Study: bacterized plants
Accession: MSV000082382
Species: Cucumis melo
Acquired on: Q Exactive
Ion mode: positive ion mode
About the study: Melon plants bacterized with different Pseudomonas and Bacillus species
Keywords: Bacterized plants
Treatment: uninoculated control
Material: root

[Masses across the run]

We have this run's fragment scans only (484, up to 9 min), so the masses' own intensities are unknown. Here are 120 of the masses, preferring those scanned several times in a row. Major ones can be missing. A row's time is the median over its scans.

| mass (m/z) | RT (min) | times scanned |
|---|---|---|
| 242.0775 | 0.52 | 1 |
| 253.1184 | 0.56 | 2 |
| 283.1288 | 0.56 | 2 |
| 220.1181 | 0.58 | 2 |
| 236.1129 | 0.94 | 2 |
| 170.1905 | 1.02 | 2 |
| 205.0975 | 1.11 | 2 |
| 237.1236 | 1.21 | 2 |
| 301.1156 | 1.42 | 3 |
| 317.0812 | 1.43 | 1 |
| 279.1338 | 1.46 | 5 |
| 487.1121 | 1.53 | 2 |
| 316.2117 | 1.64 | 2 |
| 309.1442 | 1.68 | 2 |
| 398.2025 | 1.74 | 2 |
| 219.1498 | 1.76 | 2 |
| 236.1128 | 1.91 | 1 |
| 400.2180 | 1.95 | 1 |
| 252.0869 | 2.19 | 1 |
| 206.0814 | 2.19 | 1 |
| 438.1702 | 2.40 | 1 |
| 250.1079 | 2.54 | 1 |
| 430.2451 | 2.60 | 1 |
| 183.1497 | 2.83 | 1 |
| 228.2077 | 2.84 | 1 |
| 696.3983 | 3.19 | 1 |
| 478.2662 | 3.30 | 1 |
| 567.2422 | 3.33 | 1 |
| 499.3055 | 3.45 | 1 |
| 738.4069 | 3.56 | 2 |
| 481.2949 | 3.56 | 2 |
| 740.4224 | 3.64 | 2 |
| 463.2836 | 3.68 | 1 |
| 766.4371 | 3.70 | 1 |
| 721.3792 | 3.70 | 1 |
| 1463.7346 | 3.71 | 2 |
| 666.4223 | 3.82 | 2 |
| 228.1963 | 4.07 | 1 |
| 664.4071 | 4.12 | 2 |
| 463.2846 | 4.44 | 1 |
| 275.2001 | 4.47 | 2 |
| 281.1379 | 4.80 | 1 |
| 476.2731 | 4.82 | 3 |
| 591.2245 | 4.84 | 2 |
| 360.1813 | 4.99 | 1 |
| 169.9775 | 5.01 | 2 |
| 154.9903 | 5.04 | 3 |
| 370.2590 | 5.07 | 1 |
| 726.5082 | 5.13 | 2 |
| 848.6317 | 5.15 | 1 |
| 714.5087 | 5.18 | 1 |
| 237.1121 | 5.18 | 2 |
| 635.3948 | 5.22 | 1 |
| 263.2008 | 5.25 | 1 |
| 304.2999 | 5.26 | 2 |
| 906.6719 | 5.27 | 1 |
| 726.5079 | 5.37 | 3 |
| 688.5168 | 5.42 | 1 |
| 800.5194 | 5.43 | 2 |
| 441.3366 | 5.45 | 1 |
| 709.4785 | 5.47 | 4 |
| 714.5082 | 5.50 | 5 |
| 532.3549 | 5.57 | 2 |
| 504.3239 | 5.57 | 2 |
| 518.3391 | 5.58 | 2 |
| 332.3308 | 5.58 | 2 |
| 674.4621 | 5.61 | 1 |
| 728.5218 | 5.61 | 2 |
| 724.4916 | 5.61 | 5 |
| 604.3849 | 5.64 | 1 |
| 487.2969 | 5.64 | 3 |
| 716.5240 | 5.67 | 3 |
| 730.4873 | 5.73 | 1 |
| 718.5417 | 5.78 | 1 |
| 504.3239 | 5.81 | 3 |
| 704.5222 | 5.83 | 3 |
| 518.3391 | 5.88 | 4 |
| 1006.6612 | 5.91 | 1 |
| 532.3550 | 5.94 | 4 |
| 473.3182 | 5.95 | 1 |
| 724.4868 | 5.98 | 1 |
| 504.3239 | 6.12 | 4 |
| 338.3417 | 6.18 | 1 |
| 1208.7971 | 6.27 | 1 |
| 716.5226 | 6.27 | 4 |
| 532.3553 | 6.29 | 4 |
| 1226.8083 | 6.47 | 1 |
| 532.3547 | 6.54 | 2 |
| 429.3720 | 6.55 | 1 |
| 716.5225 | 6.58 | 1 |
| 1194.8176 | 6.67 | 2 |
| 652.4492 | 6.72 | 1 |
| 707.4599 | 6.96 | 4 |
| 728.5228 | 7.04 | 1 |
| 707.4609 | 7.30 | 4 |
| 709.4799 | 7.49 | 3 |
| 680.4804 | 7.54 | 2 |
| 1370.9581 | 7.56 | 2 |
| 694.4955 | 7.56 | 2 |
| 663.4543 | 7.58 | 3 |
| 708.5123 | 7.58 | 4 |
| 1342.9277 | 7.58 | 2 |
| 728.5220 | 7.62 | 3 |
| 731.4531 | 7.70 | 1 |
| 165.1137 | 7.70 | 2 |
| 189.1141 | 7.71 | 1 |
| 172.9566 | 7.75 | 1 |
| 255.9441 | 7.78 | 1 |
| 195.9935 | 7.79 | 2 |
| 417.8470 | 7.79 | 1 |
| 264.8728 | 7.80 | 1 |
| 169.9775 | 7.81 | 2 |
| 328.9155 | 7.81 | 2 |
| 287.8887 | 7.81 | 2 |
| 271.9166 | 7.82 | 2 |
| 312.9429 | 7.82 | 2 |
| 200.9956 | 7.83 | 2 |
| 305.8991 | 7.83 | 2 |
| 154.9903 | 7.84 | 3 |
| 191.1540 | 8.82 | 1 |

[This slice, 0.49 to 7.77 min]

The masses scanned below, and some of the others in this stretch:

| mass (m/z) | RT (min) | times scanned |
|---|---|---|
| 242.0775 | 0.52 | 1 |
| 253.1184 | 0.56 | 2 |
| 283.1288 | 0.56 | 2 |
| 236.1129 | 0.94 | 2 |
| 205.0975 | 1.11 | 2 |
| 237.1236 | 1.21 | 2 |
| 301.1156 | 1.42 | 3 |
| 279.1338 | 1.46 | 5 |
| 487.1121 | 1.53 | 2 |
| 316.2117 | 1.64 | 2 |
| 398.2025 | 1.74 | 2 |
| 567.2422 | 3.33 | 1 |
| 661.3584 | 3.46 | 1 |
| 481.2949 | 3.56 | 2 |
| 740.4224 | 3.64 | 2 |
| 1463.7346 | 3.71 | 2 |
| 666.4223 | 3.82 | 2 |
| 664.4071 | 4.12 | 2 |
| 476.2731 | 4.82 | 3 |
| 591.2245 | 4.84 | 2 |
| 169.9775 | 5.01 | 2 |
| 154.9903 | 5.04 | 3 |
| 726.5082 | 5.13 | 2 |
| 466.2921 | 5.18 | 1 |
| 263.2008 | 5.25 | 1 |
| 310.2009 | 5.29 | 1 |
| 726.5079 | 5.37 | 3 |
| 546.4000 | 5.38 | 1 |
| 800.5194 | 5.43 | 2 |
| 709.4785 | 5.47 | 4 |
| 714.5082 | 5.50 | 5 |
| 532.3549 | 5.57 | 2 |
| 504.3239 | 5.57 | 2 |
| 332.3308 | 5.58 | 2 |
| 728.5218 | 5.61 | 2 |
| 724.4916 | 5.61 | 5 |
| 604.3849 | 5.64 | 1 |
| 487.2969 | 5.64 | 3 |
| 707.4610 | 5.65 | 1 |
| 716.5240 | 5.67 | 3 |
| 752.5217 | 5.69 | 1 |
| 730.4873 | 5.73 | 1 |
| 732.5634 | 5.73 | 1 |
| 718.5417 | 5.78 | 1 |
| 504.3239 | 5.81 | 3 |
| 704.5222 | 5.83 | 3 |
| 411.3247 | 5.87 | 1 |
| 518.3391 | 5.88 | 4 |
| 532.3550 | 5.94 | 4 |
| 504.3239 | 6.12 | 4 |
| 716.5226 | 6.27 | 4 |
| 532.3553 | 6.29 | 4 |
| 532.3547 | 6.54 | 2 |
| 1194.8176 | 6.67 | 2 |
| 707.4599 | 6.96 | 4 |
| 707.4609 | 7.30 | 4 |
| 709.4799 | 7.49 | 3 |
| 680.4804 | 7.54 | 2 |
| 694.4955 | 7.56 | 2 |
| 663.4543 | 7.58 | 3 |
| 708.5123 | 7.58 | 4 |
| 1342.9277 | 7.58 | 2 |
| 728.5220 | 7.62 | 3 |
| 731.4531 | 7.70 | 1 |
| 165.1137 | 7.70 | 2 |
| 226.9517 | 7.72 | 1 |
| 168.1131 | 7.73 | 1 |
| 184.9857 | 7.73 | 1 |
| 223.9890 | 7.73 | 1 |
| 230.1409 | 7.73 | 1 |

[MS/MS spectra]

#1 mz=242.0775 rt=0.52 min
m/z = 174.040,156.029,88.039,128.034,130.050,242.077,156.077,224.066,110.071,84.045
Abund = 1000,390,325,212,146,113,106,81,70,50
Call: Ion C9H12N3O5+, likely [M+H]+ of C9H11N3O5; structure open. Class: Carboxylic acids and derivatives.
Peak assignments: 84.045 = C4H6NO+ | 88.039 = C3H6NO2+ | 110.071 = C5H8N3+ | 128.034 = C5H6NO3+ | 130.050 = C5H8NO3+ | 156.029 = C6H6NO4+ loss of C3H6N2O | 156.077 = C6H10N3O2+ loss of C3H2O3 | 174.040 = C6H8NO5+ loss of C3H4N2 | 224.066 = C9H10N3O4+ loss of H2O | 242.077 = C9H12N3O5+ (precursor)

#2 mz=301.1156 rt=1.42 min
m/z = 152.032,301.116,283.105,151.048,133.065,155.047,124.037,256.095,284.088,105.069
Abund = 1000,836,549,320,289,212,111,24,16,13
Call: Level 3: related to the [M+Na]+ ion of a known compound, COc1cc(CNC(CCC(N)=O)C(=O)O)cc(OC)c1O, with -H2O2 (-34.0055 Da). Formula C14H18N2O4, [M+Na]+. Most simply H2O2 fewer, position undetermined. The scaffold is a hypothesis.
Peak assignments: 124.037 = C4H7NNaO2+ | 133.065 = C9H9O+ | 151.048 = C5H8N2NaO2+ | 152.032 = C5H7NNaO3+ | 155.047 = C9H8NaO+ | 283.105 = C14H16N2NaO3+ loss of H2O | 284.088 = C14H15NNaO4+ loss of NH3 | 301.116 = C14H18N2NaO4+ (precursor)

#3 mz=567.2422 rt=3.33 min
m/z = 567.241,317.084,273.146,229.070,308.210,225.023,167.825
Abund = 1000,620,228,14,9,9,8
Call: Ion C26H40NaO12+, likely [M+Na]+ of C26H40O12; structure open.
Peak assignments: 273.146 = C15H22NaO3+ | 317.084 = C11H18NaO9+ | 567.241 = C26H40NaO12+ (precursor)

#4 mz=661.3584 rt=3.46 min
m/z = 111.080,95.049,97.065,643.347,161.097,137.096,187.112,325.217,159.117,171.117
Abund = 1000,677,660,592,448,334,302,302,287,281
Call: Ion C36H53O11+, likely [M+H]+ of C36H52O11; structure open. Class: Steroids and steroid derivatives.
Peak assignments: 95.049 = C6H7O+ | 97.065 = C6H9O+ | 111.080 = C7H11O+ | 137.096 = C9H13O+ | 159.117 = C12H15+ | 161.097 = C11H13O+ | 171.117 = C13H15+ | 187.112 = C13H15O+ | 325.217 = C22H29O2+ | 643.347 = C36H51O10+ loss of H2O

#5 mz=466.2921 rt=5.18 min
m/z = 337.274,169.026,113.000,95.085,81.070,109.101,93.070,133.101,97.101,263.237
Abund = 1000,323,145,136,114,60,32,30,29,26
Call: Composition C22H45NO7P+; not identified further. Class: Glycerophospholipids.
Peak assignments: 81.070 = C6H9+ | 95.085 = C7H11+ | 109.101 = C8H13+ | 113.000 = CH6O4P+ | 169.026 = C4H10O5P+ | 337.274 = C21H37O3+

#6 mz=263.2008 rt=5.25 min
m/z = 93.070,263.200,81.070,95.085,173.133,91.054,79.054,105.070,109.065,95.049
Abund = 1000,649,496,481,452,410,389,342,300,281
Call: Composition C17H27O2+; not identified further.
Peak assignments: 79.054 = C6H7+ | 81.070 = C6H9+ | 91.054 = C7H7+ | 93.070 = C7H9+ | 95.049 = C6H7O+ | 95.085 = C7H11+ | 105.070 = C8H9+ | 109.065 = C7H9O+ | 173.133 = C13H17+ loss of C4H10O2 | 263.200 = C17H27O2+ (precursor)

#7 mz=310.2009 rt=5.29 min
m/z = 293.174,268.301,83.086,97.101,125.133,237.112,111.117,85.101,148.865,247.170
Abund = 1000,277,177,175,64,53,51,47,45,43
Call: Ion formula probably C17H28NO4+.
Peak assignments: 83.086 = C6H11+ | 85.101 = C6H13+ | 97.101 = C7H13+ | 111.117 = C8H15+ | 125.133 = C9H17+ | 237.112 = C13H17O4+ loss of C4H11N | 247.170 = C16H23O2+ loss of CH5NO2 | 293.174 = C17H25O4+ loss of NH3

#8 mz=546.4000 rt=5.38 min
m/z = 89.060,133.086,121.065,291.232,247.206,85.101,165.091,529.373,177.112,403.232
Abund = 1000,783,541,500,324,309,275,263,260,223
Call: Composition C29H56NO8+; not identified further. Class: Benzene and substituted derivatives.
Peak assignments: 85.101 = C6H13+ | 121.065 = C8H9O+ | 165.091 = C10H13O2+ | 247.206 = C17H27O+ | 291.232 = C19H31O2+ | 403.232 = C20H35O8+ | 529.373 = C29H53O8+ loss of NH3

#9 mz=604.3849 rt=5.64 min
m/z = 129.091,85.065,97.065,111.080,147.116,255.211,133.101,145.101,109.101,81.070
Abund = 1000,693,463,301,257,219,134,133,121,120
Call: [M+NH4]+ of C34H50O8; best candidate, uncertain: Tetronomycin, C=C1OC(=O)C(C(=O)C(C)C2C(C)CCCC2C=C(CO)C2OC(C=CCC3CCC(C(C)OC)O3)CCC2C)=C1O.
Peak assignments: 81.070 = C6H9+ | 85.065 = C5H9O+ | 97.065 = C6H9O+ | 109.101 = C8H13+ | 111.080 = C7H11O+ | 129.091 = C7H13O2+ | 133.101 = C10H13+ | 145.101 = C11H13+ | 147.116 = C11H15+ | 255.211 = C19H27+
Ranked candidates for C34H50O8 [M+NH4]+: Tetronomycin, C=C1OC(=O)C(C(=O)C(C)C2C(C)CCCC2C=C(CO)C2OC(C=CCC3CCC(C(C)OC)O3)CCC2C)=C1O: 0.62 | something else: 0.38

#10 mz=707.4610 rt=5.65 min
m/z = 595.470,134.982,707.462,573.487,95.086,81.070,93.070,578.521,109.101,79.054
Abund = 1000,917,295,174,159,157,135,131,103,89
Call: Ion C38H69NaO8P+, likely [M+Na]+ of C38H69O8P; structure open. Class: Glycerophospholipids.
Peak assignments: 79.054 = C6H7+ | 81.070 = C6H9+ | 93.070 = C7H9+ | 95.086 = C7H11+ | 109.101 = C8H13+ | 134.982 = CH5NaO4P+ | 707.462 = C38H69NaO8P+ (precursor)

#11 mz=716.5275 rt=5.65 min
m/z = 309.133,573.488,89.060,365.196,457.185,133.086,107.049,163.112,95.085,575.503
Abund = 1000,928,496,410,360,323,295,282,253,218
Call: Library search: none. Formula: undetermined. By mass alone: 133.086 C6H13O3+, 107.049 C7H7O+, 95.085 C7H11+, 89.060 C4H9O2+.

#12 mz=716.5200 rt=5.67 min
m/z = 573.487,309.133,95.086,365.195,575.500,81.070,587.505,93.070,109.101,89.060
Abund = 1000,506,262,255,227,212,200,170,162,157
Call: Ion C39H75NO8P+, likely [M+NH4]+ of C39H71O8P; structure open. Class: Glycerophospholipids. This scan alone may not settle the call.
Peak assignments: 81.070 = C6H9+ | 93.070 = C7H9+ | 95.086 = C7H11+ | 109.101 = C8H13+ | 573.487 = C37H65O4+ | 587.505 = C38H67O4+

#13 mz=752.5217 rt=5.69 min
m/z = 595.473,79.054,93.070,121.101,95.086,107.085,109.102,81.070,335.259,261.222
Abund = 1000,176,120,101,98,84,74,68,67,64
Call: [M+NH4]+ of C42H71O8P; a weak lead is CCC=CCC=CCC=CCC=CCCCCC(=O)OC(COC(=O)CCCCCCCC=CCC=CCCCCCC)COP(=O)(O)OCC or something close to it.
Peak assignments: 79.054 = C6H7+ | 81.070 = C6H9+ | 93.070 = C7H9+ | 95.086 = C7H11+ | 107.085 = C8H11+ | 109.102 = C8H13+ | 121.101 = C9H13+ | 261.222 = C18H29O+ | 335.259 = C21H35O3+ | 595.473 = C39H63O4+

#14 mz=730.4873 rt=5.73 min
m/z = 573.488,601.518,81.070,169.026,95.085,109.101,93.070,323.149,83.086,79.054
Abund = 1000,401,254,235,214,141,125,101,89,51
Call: Ion C42H68NO9+, likely [M+NH4]+ of C42H64O9; structure open. This scan alone may not settle the call.
Peak assignments: 79.054 = C6H7+ | 81.070 = C6H9+ | 83.086 = C6H11+ | 93.070 = C7H9+ | 95.085 = C7H11+ | 109.101 = C8H13+ | 323.149 = C17H23O6+ | 573.488 = C37H65O4+
Ranked candidates for C42H64O9 [M+NH4]+: CCC(=O)OCC(CO)(COC(=O)CCc1cc(C(C)(C)C)c(O)c(C(C)(C)C)c1)COC(=O)CCc1cc(C(C)(C)C)c(O)c(C(C)(C)C)c1 (in silico): 0.09 | CC(C)(C)c1cc(CCC(=O)OCC(CO)(COCC2CO2)COC(=O)CCc2cc(C(C)(C)C)c(O)c(C(C)(C)C)c2)cc(C(C)(C)C)c1O (in silico): 0.07 | something else: 0.84

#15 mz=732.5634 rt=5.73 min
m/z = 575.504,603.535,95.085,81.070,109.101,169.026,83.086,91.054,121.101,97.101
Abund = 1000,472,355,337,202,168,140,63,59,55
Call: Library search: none. Candidate ion formulas, none certain: C40H78NO10+, score 0.81. Top candidate: [M+H]+ of C40H77NO10. If C40H78NO10+: assigned product ions: 603.535 C39H71O4+, 575.504 C37H67O4+, 121.101 C9H13+, 109.101 C8H13+, 97.101 C7H13+, 95.085 C7H11+, 91.054 C7H7+, 83.086 C6H11+, 81.070 C6H9+.

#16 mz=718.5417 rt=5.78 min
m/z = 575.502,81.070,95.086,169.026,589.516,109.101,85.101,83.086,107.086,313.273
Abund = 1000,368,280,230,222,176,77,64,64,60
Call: [M+NH4]+ of C39H73O8P; a weak lead is 1-palmitoyl-2-linoleoyl-glycero-3-phosphoethanol, CCCCCC=CCC=CCCCCCCCC(=O)OC(COC(=O)CCCCCCCCCCCCCCC)COP(=O)(O)OCC or something close to it. Class: Glycerophospholipids.
Peak assignments: 81.070 = C6H9+ | 83.086 = C6H11+ | 85.101 = C6H13+ | 95.086 = C7H11+ | 107.086 = C8H11+ | 109.101 = C8H13+ | 169.026 = C4H10O5P+ | 313.273 = C19H37O3+ | 575.502 = C37H67O4+

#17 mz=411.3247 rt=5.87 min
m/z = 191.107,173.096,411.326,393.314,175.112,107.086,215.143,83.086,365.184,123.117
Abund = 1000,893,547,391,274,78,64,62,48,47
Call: Composition C28H43O2+; not identified further. Class: Steroids and steroid derivatives.
Peak assignments: 83.086 = C6H11+ | 107.086 = C8H11+ | 123.117 = C9H15+ | 173.096 = C12H13O+ | 175.112 = C12H15O+ | 191.107 = C12H15O2+ | 215.143 = C15H19O+ | 393.314 = C28H41O+ loss of H2O | 411.326 = C28H43O2+ (precursor)

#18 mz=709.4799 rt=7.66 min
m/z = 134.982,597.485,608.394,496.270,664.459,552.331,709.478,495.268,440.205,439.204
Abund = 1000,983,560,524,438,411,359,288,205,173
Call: Ion C38H71NaO8P+, likely [M+Na]+ of C38H71O8P; structure open. Class: Glycerophospholipids.
Peak assignments: 134.982 = CH5NaO4P+ | 709.478 = C38H71NaO8P+ (precursor)

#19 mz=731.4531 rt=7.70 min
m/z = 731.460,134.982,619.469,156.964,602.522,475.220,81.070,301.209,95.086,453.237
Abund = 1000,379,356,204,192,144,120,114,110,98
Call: [M+Na]+ of C40H67O8P; a weak lead is CCC=CCC=CCC=CCCCCCCCC(=O)OCC(COP(=O)(O)OC)OC(=O)CCCCCCCC=CCC=CCC=CCC or something close to it. The selected precursor is its M+2 isotope peak.

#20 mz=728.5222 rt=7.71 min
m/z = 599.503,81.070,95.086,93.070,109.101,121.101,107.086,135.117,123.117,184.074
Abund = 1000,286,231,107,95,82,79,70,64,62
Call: [M+NH4]+ of C40H71O8P; probably CCCCCC=CCC=CCCCCCCCC(=O)OCC(COP(=O)(O)OC)OC(=O)CCCCCCCC=CCC=CCCCCC or a near isomer. Class: Glycerophospholipids.
Peak assignments: 81.070 = C6H9+ | 93.070 = C7H9+ | 95.086 = C7H11+ | 107.086 = C8H11+ | 109.101 = C8H13+ | 121.101 = C9H13+ | 123.117 = C9H15+ | 135.117 = C10H15+ | 184.074 = C5H15NO4P+ | 599.503 = C39H67O4+

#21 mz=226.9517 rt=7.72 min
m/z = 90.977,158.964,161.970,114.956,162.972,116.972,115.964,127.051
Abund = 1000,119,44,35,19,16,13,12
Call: Reads as salt cluster ion.

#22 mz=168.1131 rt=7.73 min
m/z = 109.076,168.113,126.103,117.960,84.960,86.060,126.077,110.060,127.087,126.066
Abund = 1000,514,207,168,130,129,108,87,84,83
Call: Ion C8H14N3O+, likely [M+H]+ of C8H13N3O; structure open.
Peak assignments: 86.060 = C4H8NO+ loss of C4H6N2 | 109.076 = C6H9N2+ loss of C2H5NO | 110.060 = C6H8NO+ loss of C2H6N2 | 126.066 = C5H8N3O+ loss of C3H6 | 126.103 = C6H12N3+ loss of C2H2O | 127.087 = C6H11N2O+ loss of C2H3N | 168.113 = C8H14N3O+ (precursor)

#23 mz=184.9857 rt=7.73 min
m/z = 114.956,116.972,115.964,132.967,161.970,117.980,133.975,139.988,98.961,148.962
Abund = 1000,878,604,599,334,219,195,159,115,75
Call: Reads as inorganic or metal-containing ion.

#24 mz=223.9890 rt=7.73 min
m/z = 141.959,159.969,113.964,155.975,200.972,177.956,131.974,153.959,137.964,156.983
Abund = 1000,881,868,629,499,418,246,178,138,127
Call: Reads as inorganic or metal-containing ion.

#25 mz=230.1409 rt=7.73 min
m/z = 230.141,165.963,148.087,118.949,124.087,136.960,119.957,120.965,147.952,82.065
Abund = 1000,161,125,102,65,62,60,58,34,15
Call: Ion formula probably C12H16N5+. This ion alone may not settle the call.

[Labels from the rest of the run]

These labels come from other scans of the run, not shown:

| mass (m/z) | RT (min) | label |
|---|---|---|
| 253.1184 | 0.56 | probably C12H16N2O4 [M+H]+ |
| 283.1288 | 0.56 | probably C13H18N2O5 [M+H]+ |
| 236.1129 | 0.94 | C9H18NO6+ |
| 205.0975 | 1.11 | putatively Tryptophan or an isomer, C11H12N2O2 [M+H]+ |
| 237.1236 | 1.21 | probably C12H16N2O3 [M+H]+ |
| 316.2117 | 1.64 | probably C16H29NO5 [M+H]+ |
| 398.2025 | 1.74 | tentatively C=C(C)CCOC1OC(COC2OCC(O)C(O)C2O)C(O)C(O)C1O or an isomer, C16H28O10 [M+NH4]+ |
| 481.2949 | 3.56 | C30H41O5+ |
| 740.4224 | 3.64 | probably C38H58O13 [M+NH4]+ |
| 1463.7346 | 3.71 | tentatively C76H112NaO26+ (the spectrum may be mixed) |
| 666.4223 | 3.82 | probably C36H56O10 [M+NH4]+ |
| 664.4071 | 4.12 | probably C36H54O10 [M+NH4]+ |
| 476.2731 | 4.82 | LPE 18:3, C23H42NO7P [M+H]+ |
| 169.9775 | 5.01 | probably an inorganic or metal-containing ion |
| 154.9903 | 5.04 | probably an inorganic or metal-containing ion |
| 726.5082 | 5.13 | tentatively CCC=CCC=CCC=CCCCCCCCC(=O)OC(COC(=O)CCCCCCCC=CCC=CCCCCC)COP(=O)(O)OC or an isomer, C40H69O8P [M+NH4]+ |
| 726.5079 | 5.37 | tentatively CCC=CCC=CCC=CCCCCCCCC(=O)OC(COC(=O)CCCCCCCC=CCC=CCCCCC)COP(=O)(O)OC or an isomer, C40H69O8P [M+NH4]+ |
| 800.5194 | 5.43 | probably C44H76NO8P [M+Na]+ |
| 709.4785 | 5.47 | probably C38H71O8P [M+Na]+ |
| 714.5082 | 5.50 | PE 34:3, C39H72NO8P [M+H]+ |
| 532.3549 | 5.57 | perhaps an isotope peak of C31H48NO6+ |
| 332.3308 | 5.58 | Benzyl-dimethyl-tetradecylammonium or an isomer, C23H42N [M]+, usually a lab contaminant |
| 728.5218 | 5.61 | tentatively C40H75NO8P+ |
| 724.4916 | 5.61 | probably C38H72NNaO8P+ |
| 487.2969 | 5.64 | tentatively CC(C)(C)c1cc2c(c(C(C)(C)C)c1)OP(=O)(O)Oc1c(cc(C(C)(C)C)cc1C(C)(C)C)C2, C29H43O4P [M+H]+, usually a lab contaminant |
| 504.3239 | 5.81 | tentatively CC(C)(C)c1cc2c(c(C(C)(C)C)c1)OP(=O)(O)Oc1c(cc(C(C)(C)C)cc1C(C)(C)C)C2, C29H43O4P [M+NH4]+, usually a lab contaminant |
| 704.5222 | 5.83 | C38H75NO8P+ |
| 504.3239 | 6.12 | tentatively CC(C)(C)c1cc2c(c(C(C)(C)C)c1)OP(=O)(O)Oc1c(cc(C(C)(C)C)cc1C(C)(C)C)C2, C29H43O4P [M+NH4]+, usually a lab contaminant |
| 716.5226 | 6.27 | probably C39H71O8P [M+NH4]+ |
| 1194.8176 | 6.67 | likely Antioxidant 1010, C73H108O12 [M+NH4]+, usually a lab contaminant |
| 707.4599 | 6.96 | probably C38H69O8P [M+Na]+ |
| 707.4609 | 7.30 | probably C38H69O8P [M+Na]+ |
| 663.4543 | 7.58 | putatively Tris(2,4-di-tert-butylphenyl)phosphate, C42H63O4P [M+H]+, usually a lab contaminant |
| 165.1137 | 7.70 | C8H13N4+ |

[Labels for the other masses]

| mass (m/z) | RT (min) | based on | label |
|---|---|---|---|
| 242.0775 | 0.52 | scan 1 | probably C9H11N3O5 [M+H]+ |
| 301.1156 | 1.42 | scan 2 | probably C14H18N2O4 [M+Na]+ |
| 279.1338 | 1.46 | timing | probably [M+H]+ of the molecule that gives 301.1156 (C14H18N2O4) |
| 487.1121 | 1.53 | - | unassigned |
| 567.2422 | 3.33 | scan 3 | probably C26H40O12 [M+Na]+ |
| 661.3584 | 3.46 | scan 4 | probably C36H52O11 [M+H]+ |
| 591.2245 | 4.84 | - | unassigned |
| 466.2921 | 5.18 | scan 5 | C22H45NO7P+ |
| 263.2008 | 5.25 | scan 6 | C17H27O2+ |
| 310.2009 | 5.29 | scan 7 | tentatively C17H28NO4+ |
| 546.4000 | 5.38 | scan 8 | C29H56NO8+ |
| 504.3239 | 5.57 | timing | probably [M+NH4]+ of the molecule that gives 487.2969 (C29H43O4P), usually a lab contaminant |
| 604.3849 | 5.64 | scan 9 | tentatively Tetronomycin, C34H50O8 [M+NH4]+ |
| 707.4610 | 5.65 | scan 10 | probably C38H69O8P [M+Na]+ |
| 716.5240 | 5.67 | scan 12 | probably C39H71O8P [M+NH4]+ |
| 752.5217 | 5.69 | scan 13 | tentatively CCC=CCC=CCC=CCC=CCCCCC(=O)OC(COC(=O)CCCCCCCC=CCC=CCCCCCC)COP(=O)(O)OCC or an isomer, C42H71O8P [M+NH4]+ |
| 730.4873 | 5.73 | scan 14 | probably C42H64O9 [M+NH4]+ |
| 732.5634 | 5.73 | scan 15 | unassigned |
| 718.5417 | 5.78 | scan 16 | tentatively 1-palmitoyl-2-linoleoyl-glycero-3-phosphoethanol or an isomer, C39H73O8P [M+NH4]+ |
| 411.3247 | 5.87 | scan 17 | C28H43O2+ |
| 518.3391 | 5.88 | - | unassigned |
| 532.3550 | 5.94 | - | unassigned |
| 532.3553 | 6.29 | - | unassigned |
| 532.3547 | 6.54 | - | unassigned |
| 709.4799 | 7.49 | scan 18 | probably C38H71O8P [M+Na]+ |
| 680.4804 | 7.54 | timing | probably [M+NH4]+ of the molecule that gives 663.4543 (putatively Tris(2,4-di-tert-butylphenyl)phosphate), usually a lab contaminant |
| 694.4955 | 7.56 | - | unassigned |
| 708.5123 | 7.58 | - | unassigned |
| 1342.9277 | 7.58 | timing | probably [2M+NH4]+ of the molecule that gives 663.4543 (putatively Tris(2,4-di-tert-butylphenyl)phosphate), usually a lab contaminant |
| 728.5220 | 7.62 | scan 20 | likely CCCCCC=CCC=CCCCCCCCC(=O)OCC(COP(=O)(O)OC)OC(=O)CCCCCCCC=CCC=CCCCCC or an isomer, C40H71O8P [M+NH4]+ |
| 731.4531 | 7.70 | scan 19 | perhaps an isotope peak of C40H67NaO8P+ |
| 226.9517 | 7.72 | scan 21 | probably a salt cluster ion |
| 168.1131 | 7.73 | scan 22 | probably C8H13N3O [M+H]+ |
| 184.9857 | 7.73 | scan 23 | probably an inorganic or metal-containing ion |
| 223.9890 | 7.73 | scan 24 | probably an inorganic or metal-containing ion |
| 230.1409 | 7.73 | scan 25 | tentatively C12H16N5+ |

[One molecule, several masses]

- At 1.42 min, 2 masses probably come from one molecule, C14H18N2O4: 301.1156 [M+Na]+ and 279.1338 [M+H]+.
- At 5.64 min, 2 masses probably come from one molecule, tentatively CC(C)(C)c1cc2c(c(C(C)(C)C)c1)OP(=O)(O)Oc1c(cc(C(C)(C)C)cc1C(C)(C)C)C2 (C29H43O4P), usually a lab contaminant: 487.2969 [M+H]+ and 504.3239 [M+NH4]+.
- At 7.58 min, 3 masses probably come from one molecule, putatively Tris(2,4-di-tert-butylphenyl)phosphate (C42H63O4P), usually a lab contaminant: 663.4543 [M+H]+, 680.4804 [M+NH4]+ and 1342.9277 [2M+NH4]+.